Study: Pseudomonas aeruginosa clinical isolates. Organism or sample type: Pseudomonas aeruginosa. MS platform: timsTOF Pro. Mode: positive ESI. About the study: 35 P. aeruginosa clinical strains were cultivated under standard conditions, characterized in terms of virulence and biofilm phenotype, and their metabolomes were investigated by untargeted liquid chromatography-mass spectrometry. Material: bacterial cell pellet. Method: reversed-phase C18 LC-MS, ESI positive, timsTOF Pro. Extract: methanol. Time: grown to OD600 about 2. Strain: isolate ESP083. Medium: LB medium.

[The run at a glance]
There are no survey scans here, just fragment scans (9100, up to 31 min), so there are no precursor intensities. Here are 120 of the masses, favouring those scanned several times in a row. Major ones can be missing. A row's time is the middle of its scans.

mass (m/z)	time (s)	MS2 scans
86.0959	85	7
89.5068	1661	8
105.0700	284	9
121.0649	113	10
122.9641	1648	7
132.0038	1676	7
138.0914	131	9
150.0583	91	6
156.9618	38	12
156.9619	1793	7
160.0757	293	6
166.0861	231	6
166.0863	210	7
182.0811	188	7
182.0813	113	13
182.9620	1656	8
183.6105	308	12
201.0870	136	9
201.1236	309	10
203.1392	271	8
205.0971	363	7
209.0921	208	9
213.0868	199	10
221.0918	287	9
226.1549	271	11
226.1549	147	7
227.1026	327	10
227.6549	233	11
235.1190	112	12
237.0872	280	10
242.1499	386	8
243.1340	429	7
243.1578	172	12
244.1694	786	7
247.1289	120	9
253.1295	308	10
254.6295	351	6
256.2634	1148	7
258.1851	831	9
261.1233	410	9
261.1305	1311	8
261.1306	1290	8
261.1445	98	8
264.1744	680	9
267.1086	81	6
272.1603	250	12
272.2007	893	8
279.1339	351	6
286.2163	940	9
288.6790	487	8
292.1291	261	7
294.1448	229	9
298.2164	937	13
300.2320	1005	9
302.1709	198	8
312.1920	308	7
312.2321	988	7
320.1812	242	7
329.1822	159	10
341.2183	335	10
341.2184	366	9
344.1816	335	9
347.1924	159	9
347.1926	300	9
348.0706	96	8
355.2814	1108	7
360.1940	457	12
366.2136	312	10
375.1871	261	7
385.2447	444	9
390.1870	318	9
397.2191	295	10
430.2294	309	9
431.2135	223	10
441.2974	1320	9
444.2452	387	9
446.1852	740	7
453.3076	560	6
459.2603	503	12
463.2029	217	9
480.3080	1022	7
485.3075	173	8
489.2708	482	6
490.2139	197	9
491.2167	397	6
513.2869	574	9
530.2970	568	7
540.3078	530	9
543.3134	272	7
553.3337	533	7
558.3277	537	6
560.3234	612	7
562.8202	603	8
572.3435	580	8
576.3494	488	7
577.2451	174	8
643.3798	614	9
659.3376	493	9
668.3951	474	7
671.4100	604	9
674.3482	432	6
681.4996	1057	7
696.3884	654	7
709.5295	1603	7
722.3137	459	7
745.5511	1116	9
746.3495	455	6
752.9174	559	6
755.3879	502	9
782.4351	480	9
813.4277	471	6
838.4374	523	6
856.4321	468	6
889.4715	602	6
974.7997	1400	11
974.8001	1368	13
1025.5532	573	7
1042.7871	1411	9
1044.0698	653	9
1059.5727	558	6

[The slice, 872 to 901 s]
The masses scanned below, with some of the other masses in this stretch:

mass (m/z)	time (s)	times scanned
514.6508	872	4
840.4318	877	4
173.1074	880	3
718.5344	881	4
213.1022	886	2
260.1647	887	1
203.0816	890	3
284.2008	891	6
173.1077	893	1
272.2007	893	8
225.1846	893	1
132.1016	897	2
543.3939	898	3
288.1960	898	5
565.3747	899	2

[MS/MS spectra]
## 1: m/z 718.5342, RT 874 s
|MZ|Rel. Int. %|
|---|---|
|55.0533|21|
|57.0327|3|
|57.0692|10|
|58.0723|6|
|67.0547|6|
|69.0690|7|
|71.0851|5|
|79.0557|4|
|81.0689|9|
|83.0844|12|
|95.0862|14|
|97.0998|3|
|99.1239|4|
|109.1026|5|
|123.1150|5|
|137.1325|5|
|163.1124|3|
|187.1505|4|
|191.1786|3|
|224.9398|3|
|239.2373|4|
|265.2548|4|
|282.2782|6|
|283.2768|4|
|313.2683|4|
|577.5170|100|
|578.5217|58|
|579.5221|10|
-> Precursor loses C2H8NO4P to 577.5170. Low-mass fragments fit 71.0851 C5H11+, 67.0547 C5H7+. No formula scored well. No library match.

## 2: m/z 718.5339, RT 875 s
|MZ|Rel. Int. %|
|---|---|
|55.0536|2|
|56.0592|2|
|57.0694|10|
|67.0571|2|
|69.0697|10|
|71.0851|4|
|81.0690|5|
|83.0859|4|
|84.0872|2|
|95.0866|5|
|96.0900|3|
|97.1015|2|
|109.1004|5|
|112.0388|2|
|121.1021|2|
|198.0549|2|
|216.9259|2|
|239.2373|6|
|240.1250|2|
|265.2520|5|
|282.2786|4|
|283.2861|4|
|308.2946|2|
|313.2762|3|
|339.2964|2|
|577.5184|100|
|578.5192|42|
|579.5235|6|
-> Low-mass fragments fit 69.0697 C5H9+, 57.0694 C4H9+. No formula scored well. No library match.

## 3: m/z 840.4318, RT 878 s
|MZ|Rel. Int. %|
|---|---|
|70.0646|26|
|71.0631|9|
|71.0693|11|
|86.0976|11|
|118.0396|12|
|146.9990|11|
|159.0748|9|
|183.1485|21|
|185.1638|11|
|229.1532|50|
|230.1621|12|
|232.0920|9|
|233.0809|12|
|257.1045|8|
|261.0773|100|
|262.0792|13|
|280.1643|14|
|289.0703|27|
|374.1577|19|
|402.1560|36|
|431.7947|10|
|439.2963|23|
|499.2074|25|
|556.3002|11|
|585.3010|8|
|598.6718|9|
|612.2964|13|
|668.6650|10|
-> Low-mass fragments fit 118.0396 C6H4N3+, 70.0646 C4H8N+. Possible markers: 70.0646 (proline immonium). No formula scored well. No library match.

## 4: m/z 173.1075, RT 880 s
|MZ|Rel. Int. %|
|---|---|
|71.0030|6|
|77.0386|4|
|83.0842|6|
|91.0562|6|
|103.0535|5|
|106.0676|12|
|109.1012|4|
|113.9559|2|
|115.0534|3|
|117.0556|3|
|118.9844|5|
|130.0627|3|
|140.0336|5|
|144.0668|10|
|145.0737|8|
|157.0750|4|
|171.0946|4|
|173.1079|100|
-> Best ion formula, uncertain: C11H13N2+.

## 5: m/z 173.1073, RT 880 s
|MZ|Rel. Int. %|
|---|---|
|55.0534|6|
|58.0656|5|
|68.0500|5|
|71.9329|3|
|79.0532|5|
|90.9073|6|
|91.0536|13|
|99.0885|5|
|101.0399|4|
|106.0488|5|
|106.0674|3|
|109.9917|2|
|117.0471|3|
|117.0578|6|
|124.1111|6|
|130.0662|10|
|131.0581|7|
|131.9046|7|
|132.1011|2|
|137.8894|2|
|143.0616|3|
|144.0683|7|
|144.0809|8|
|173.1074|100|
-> Composition C11H13N2+; not identified further.

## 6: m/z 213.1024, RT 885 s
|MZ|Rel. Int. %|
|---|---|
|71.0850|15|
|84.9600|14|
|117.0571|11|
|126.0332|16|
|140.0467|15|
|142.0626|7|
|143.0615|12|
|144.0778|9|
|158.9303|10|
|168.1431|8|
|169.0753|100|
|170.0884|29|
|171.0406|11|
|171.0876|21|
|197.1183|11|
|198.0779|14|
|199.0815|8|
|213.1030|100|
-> [M+H]+ of C13H12N2O; a weak lead is Harmine, COc1ccc2c(c1)[nH]c1c(C)nccc12 or something close to it. (p = 0.60).
Possible structures for C13H12N2O [M+H]+ (probability): Harmine, COc1ccc2c(c1)[nH]c1c(C)nccc12 39%; 6-Methoxyharman, COc1ccc2[nH]c3c(C)nccc3c2c1 11%; not listed 50%
Peaks: m/z 213.1030 C13H13N2O+ precursor; m/z 198.0779 C12H10N2O+•; m/z 169.0753 C11H9N2+ (loss of C2H4O); m/z 117.0571 C8H7N+•

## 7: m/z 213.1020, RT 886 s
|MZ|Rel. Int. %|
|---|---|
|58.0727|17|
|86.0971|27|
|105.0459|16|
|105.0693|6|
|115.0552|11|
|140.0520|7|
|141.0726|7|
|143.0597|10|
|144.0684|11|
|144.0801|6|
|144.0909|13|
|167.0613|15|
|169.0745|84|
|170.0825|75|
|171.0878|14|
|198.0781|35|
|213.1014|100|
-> Composition C13H13N2O+; not identified further. A better scan would help confirm this.

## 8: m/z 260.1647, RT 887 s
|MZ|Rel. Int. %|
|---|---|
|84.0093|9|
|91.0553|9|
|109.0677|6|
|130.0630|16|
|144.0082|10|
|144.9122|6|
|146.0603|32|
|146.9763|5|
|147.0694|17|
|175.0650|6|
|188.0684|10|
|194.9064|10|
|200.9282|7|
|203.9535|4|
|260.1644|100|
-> [M+H]+ of C16H21NO2; best candidate, uncertain: 2-heptyl-3-hydroxy-4(1H)-Quinolone, CCCCCCCc1nc2ccccc2c(O)c1O.

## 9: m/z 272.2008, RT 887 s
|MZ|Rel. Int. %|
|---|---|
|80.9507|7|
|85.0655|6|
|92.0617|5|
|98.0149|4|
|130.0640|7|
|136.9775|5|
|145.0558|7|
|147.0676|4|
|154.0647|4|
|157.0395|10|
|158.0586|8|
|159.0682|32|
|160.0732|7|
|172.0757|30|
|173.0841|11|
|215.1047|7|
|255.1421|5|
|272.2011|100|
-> [M+H]+ of C18H25NO; best candidate, uncertain: 2-Nonylquinolin-4(1h)-One, CCCCCCCCCc1cc(=O)c2ccccc2[nH]1. (p = 0.69). Likely class: Quinolines and derivatives.
Possible structures for C18H25NO [M+H]+ (probability): 2-Nonylquinolin-4(1h)-One, CCCCCCCCCc1cc(=O)c2ccccc2[nH]1 69%; not listed 31%
Peaks: m/z 272.2011 C18H26NO+ precursor; m/z 173.0841 C11H11NO+•; m/z 172.0757 C11H10NO+ (loss of C7H16); m/z 159.0682 C10H9NO+•; m/z 147.0676 C9H9NO+•; m/z 92.0617 C7H8+•; m/z 85.0655 C5H9O+ (loss of C13H17N)

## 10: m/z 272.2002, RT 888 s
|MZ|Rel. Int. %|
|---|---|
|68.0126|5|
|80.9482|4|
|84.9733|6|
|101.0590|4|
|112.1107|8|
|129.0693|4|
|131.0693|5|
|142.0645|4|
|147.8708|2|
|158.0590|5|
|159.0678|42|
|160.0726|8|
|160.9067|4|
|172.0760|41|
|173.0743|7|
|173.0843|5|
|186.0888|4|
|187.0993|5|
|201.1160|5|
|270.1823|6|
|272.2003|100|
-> Ion C18H26NO+, likely [M+H]+ of C18H25NO; structure open. A better scan would help confirm this. (p = 0.83).
Possible structures for C18H25NO [M+H]+ (probability): 2-Nonylquinolin-4(1h)-One, CCCCCCCCCc1cc(=O)c2ccccc2[nH]1 18%; not listed 82%
Peaks: m/z 272.2003 C18H26NO+ precursor; m/z 187.0993 C12H13NO+•; m/z 173.0843 C11H11NO+•; m/z 172.0760 C11H10NO+ (loss of C7H16); m/z 159.0678 C10H9NO+•; m/z 142.0645 C10H8N+ (loss of C8H18O); m/z 129.0693 C10H9+ (loss of C8H17NO); m/z 68.0126 C3H2NO+

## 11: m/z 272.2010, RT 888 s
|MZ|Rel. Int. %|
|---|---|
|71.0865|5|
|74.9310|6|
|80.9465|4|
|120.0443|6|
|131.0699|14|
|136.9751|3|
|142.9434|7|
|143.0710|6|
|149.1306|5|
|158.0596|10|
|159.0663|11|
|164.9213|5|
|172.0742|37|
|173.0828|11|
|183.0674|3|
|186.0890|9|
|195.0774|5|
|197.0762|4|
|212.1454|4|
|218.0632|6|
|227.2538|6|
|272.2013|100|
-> Ion C18H26NO+, likely [M+H]+ of C18H25NO; structure open.

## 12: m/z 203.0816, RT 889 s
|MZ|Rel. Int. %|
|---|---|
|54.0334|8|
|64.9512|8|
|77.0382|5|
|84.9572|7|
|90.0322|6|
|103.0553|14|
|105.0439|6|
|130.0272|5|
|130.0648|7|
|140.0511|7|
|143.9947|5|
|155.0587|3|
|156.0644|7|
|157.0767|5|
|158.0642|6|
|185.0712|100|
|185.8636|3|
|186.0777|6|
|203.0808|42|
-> [M+H]+ of C11H10N2O2; best candidate, uncertain: Vasicinone, O=c1c2ccccc2nc2n1CCC2O. A better scan would help confirm this. (p = 0.57).
Possible structures for C11H10N2O2 [M+H]+ (probability): Vasicinone, O=c1c2ccccc2nc2n1CCC2O 57%; not listed 43%
Peaks: m/z 203.0808 C11H11N2O2+ precursor; m/z 185.0712 C11H9N2O+ (loss of H2O); m/z 157.0767 C10H9N2+ (loss of CH2O2); m/z 130.0648 C9H8N+ (loss of C2H3NO2); m/z 105.0439 C6H5N2+ (loss of C5H6O2); m/z 77.0382 C6H5+ (loss of C5H6N2O2); m/z 54.0334 C3H4N+ (loss of C8H7NO2)

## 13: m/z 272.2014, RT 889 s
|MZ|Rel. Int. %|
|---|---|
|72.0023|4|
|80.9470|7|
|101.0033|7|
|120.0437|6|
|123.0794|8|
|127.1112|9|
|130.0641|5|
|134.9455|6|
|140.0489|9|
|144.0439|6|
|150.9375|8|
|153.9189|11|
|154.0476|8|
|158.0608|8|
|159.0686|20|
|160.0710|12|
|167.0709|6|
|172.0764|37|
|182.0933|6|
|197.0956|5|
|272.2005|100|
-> [M+H]+ of C18H25NO; a weak lead is 2-Nonylquinolin-4(1h)-One, CCCCCCCCCc1cc(=O)c2ccccc2[nH]1 or something close to it. (p = 0.51).
Possible structures for C18H25NO [M+H]+ (probability): 2-Nonylquinolin-4(1h)-One, CCCCCCCCCc1cc(=O)c2ccccc2[nH]1 36%; not listed 64%
Peaks: m/z 272.2005 C18H26NO+ precursor; m/z 172.0764 C11H10NO+ (loss of C7H16); m/z 159.0686 C10H9NO+•; m/z 158.0608 C10H8NO+ (loss of C8H18); m/z 144.0439 C9H6NO+ (loss of C9H20); m/z 140.0489 C10H6N+; m/z 127.1112 C8H15O+ (loss of C10H11N); m/z 120.0437 C7H6NO+ (loss of C11H20)

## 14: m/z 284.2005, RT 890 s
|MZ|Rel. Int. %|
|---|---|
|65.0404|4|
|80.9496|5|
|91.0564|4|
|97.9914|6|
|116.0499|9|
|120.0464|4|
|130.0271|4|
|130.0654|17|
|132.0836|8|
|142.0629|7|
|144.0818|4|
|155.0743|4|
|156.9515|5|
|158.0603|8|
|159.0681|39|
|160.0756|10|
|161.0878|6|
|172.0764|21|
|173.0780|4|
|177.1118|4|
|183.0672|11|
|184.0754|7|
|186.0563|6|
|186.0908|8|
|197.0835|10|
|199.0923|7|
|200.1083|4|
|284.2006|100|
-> Ion C19H26NO+, likely [M+H]+ of C19H25NO; structure open. (p = 0.90). Likely class: Quinolines and derivatives.
Peaks: m/z 284.2006 C19H26NO+ precursor; m/z 186.0908 C12H12NO+ (loss of C7H14); m/z 184.0754 C12H10NO+ (loss of C7H16); m/z 172.0764 C11H10NO+ (loss of C8H16); m/z 160.0756 C10H10NO+ (loss of C9H16); m/z 159.0681 C10H9NO+•; m/z 158.0603 C10H8NO+ (loss of C9H18); m/z 130.0654 C9H8N+ (loss of C10H18O); m/z 116.0499 C8H6N+ (loss of C11H20O)

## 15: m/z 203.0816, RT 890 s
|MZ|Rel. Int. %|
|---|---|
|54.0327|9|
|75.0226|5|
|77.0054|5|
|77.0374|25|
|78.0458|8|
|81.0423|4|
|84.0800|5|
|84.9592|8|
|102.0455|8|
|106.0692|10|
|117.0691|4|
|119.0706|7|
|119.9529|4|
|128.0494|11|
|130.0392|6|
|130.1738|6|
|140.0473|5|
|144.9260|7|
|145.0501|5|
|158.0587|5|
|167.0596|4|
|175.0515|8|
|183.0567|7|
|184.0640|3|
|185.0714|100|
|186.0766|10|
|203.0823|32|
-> [M+H]+ of C11H10N2O2; best candidate, uncertain: Vasicinone, O=c1c2ccccc2nc2n1CCC2O. (p = 0.58). Likely class: Diazanaphthalenes.
Possible structures for C11H10N2O2 [M+H]+ (probability): Vasicinone, O=c1c2ccccc2nc2n1CCC2O 58%; not listed 42%
Peaks: m/z 203.0823 C11H11N2O2+ precursor; m/z 185.0714 C11H9N2O+ (loss of H2O); m/z 128.0494 C9H6N+ (loss of C2H5NO2); m/z 117.0691 C9H9+ (loss of C2H2N2O2)

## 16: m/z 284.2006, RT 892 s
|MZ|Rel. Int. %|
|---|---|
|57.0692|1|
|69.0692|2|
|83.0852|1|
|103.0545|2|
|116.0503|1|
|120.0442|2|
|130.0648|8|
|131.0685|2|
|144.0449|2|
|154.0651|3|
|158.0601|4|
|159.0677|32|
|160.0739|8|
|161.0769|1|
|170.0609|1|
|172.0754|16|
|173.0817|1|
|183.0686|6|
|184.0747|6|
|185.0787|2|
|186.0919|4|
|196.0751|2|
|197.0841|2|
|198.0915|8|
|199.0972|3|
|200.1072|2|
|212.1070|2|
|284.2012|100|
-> Ion C19H26NO+, likely [M+H]+ of C19H25NO; structure open. (p = 0.85). Likely class: Quinolines and derivatives.
Possible structures for C19H25NO [M+H]+ (probability): CCCCCCCC=CCc1cc(=O)c2ccccc2[nH]1 (in silico) 10%; not listed 90%
Peaks: m/z 284.2012 C19H26NO+ precursor; m/z 212.1070 C14H14NO+ (loss of C5H12); m/z 200.1072 C13H14NO+ (loss of C6H12); m/z 198.0915 C13H12NO+ (loss of C6H14); m/z 186.0919 C12H12NO+ (loss of C7H14); m/z 184.0747 C12H10NO+ (loss of C7H16); m/z 172.0754 C11H10NO+ (loss of C8H16); m/z 170.0609 C11H8NO+ (loss of C8H18); m/z 159.0677 C10H9NO+•; m/z 158.0601 C10H8NO+ (loss of C9H18); m/z 154.0651 C11H8N+ (loss of C8H18O); m/z 144.0449 C9H6NO+ (loss of C10H20); m/z 130.0648 C9H8N+ (loss of C10H18O); m/z 120.0442 C7H6NO+ (loss of C12H20); m/z 116.0503 C8H6N+ (loss of C11H20O); m/z 103.0545 C8H7+ (loss of C11H19NO); m/z 83.0852 C6H11+; m/z 69.0692 C5H9+

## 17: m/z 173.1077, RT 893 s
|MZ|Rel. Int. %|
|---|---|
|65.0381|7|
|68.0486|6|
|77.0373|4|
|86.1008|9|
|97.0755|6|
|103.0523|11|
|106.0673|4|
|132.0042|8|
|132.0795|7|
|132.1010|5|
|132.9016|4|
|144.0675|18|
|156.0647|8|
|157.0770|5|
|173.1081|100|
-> Best ion formula, uncertain: C11H13N2+.

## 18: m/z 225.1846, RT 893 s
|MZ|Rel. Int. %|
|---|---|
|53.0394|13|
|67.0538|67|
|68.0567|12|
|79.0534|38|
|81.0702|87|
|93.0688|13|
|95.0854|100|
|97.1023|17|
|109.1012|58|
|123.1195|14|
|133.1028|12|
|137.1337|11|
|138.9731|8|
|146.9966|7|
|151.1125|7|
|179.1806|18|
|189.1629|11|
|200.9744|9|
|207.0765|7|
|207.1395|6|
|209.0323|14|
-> Composition C14H25O2+; not identified further. A better scan would help confirm this. (p = 0.97).
Peaks: m/z 189.1629 C14H21+ (loss of 2 H2O); m/z 151.1125 C10H15O+ (loss of C4H10O); m/z 109.1012 C8H13+ (loss of C6H12O2); m/z 95.0854 C7H11+ (loss of C7H14O2); m/z 81.0702 C6H9+ (loss of C8H16O2); m/z 79.0534 C6H7+ (loss of C8H18O2); m/z 67.0538 C5H7+ (loss of C9H18O2); m/z 53.0394 C4H5+ (loss of C10H20O2)

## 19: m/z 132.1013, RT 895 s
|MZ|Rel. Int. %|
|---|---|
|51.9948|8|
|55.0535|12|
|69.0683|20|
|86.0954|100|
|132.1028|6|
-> Best ion formula, uncertain: C6H14NO2+. A better scan would help confirm this.

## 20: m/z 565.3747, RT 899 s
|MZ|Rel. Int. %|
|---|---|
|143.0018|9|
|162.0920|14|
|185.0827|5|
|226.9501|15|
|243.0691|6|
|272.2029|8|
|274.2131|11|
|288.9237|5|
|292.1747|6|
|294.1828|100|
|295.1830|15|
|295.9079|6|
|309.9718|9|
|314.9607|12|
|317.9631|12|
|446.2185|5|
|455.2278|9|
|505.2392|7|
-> Composition C36H50N2NaO2+; not identified further. A better scan would help confirm this. (p = 0.96).
Peaks: m/z 294.1828 C18H25NNaO+; m/z 162.0920 C10H12NO+

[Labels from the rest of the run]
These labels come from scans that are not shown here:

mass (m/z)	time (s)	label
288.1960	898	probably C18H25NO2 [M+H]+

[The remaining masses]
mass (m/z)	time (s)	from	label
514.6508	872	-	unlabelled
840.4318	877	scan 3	unlabelled
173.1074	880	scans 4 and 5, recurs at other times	tentatively C11H13N2+ (perhaps background, or a peak's tail)
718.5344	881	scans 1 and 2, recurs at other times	unlabelled (perhaps background, or a peak's tail)
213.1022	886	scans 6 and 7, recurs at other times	tentatively Harmine or an isomer, C13H12N2O [M+H]+ (perhaps background, or a peak's tail)
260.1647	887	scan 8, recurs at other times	tentatively 2-heptyl-3-hydroxy-4(1H)-Quinolone, C16H21NO2 [M+H]+ (perhaps background, or a peak's tail)
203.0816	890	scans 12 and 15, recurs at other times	tentatively Vasicinone, C11H10N2O2 [M+H]+ (perhaps background, or a peak's tail)
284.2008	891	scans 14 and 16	probably C19H25NO [M+H]+
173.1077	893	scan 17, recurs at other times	tentatively C11H13N2+ (perhaps background, or a peak's tail)
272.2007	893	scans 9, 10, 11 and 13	tentatively 2-Nonylquinolin-4(1h)-One, C18H25NO [M+H]+
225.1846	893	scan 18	probably C14H25O2+
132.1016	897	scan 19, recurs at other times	tentatively C6H14NO2+ (perhaps background, or a peak's tail)
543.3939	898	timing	probably [2M+H]+ of the molecule that gives 272.2007 (tentatively 2-Nonylquinolin-4(1h)-One)
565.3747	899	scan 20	probably C36H50N2NaO2+

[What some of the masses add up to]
- At 893 s, 2 masses probably come from one molecule, tentatively 2-Nonylquinolin-4(1h)-One (C18H25NO): 272.2007 [M+H]+ and 543.3939 [2M+H]+.